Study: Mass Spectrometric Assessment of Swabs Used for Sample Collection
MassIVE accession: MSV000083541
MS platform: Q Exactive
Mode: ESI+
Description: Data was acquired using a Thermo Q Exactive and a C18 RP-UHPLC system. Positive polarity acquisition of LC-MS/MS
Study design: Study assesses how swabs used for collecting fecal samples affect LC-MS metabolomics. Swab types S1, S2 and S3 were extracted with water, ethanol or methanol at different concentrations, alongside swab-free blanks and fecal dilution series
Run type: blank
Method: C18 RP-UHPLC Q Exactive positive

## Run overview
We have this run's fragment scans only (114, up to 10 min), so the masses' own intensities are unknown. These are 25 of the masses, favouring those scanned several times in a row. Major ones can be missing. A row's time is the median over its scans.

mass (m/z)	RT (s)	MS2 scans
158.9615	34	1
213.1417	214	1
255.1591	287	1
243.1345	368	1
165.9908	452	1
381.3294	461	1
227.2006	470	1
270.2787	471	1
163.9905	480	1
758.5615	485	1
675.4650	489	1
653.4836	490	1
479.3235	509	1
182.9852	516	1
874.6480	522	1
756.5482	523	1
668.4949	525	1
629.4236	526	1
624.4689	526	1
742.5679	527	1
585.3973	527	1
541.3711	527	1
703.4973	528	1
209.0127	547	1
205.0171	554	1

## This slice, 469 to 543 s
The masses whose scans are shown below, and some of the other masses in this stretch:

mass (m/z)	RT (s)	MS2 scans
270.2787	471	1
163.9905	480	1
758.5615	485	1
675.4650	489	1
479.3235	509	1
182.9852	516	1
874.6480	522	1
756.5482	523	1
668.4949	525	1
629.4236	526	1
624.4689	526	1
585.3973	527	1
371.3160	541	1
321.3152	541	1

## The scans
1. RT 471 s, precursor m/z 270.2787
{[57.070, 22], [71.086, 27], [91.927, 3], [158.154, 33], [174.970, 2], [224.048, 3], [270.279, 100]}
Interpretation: Ion C17H36NO+, likely [M+H]+ of C17H35NO; structure open.
Peak assignments: 57.070: C4H9+ | 71.086: C5H11+ | 158.154: C9H20NO+ | 270.279: C17H36NO+ (precursor)
Chance of each structure for C17H35NO [M+H]+: N,N-bis(2-ethylhexyl)formamide, CCCCC(CC)CN(C=O)CC(CC)CCCC, p=28% | N,N-dioctylformamide, CCCCCCCCN(C=O)CCCCCCCC, p=6% | N-octylnonanamide, CCCCCCCCNC(=O)CCCCCCCC, p=4% | other, p=62%

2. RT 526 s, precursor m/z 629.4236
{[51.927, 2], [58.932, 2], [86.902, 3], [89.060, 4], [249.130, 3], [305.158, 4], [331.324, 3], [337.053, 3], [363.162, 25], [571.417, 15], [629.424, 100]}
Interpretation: Ion C32H62NaO10+, likely [M+Na]+ of C32H62O10; structure open. Another ion of the same compound would help confirm this.
Peak assignments: 89.060: C4H9O2+ | 305.158: C12H26NaO7+ | 363.162: C14H28NaO9+ | 571.417: C30H60NaO8+ (C2H2O2 lost) | 629.424: C32H62NaO10+ (precursor)

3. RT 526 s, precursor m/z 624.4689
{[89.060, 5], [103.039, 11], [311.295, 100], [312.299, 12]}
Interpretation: Comes out with scan 2, and the two masses fit one molecule, C32H62O10, as [M+Na]+ there and [M+NH4]+ here. Tentatively CCCCCCCCCCCCCCCCCC(=O)OCCOCCOCCOCCOCCOCCOCC(=O)O or a related isomer (C32H62O10, [M+NH4]+). Likely class: Carboxylic acids and derivatives.
Peak assignments: 89.060: C4H9O2+ | 103.039: C4H7O3+ | 311.295: C20H39O2+

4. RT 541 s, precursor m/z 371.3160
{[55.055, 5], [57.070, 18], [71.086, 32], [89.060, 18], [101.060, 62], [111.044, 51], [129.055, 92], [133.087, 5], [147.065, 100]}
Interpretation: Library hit: Di(2-ethylhexyl) adipate; C22H42O4; [M+H]+; CCCCC(CC)COC(=O)CCCCC(=O)OCC(CC)CCCC. Compound class: Lipids and lipid-like molecules / Fatty Acyls.
Peak assignments: 55.055: C4H7+ | 57.070: C4H9+ from *CCCC | 71.086: C5H11+ | 101.060: C5H9O2+ | 111.044: C6H7O2+ | 129.055: C6H9O3+ | 147.065: C6H11O4+

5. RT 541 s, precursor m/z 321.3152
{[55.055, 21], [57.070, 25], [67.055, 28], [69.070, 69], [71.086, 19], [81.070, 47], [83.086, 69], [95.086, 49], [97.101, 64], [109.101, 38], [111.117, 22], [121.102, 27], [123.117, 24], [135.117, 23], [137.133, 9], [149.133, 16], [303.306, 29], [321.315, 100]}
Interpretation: The ion is C22H41O+. Likely class: Fatty Acyls.
Peak assignments: 55.055: C4H7+ | 57.070: C4H9+ | 67.055: C5H7+ | 69.070: C5H9+ | 71.086: C5H11+ | 81.070: C6H9+ | 83.086: C6H11+ | 95.086: C7H11+ | 97.101: C7H13+ | 109.101: C8H13+ | 111.117: C8H15+ | 121.102: C9H13+ | 123.117: C9H15+ | 135.117: C10H15+ | 137.133: C10H17+ | 149.133: C11H17+ | 303.306: C22H39+ (H2O lost) | 321.315: C22H41O+ (precursor)

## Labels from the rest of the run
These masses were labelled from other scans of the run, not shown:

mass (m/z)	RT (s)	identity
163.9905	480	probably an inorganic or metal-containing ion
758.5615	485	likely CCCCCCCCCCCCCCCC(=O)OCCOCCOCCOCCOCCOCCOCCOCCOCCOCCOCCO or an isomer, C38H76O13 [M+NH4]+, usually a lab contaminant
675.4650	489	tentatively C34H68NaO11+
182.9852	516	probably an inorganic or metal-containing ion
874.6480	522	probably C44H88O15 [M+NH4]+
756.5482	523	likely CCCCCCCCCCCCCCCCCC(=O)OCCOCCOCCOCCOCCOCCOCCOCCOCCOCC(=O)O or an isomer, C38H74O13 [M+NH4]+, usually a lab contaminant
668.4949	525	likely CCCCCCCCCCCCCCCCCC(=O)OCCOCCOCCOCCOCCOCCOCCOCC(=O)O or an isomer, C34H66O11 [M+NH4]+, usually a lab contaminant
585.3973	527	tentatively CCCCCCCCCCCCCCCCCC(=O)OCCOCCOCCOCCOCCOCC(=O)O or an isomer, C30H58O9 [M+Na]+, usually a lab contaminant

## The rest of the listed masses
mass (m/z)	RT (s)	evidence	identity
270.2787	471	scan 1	probably C17H35NO [M+H]+
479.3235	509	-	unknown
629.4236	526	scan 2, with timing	probably [M+Na]+ of the molecule that gives 624.4689 (C32H62O10), usually a lab contaminant
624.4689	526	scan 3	tentatively CCCCCCCCCCCCCCCCCC(=O)OCCOCCOCCOCCOCCOCCOCC(=O)O or an isomer, C32H62O10 [M+NH4]+, usually a lab contaminant
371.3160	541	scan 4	putatively Di(2-ethylhexyl) adipate, C22H42O4 [M+H]+, usually a lab contaminant
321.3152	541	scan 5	C22H41O+

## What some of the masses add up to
- At 526 s, 2 masses probably come from one molecule, tentatively CCCCCCCCCCCCCCCCCC(=O)OCCOCCOCCOCCOCCOCCOCC(=O)O or an isomer (C32H62O10), usually a lab contaminant: 624.4689 [M+NH4]+ and 629.4236 [M+Na]+.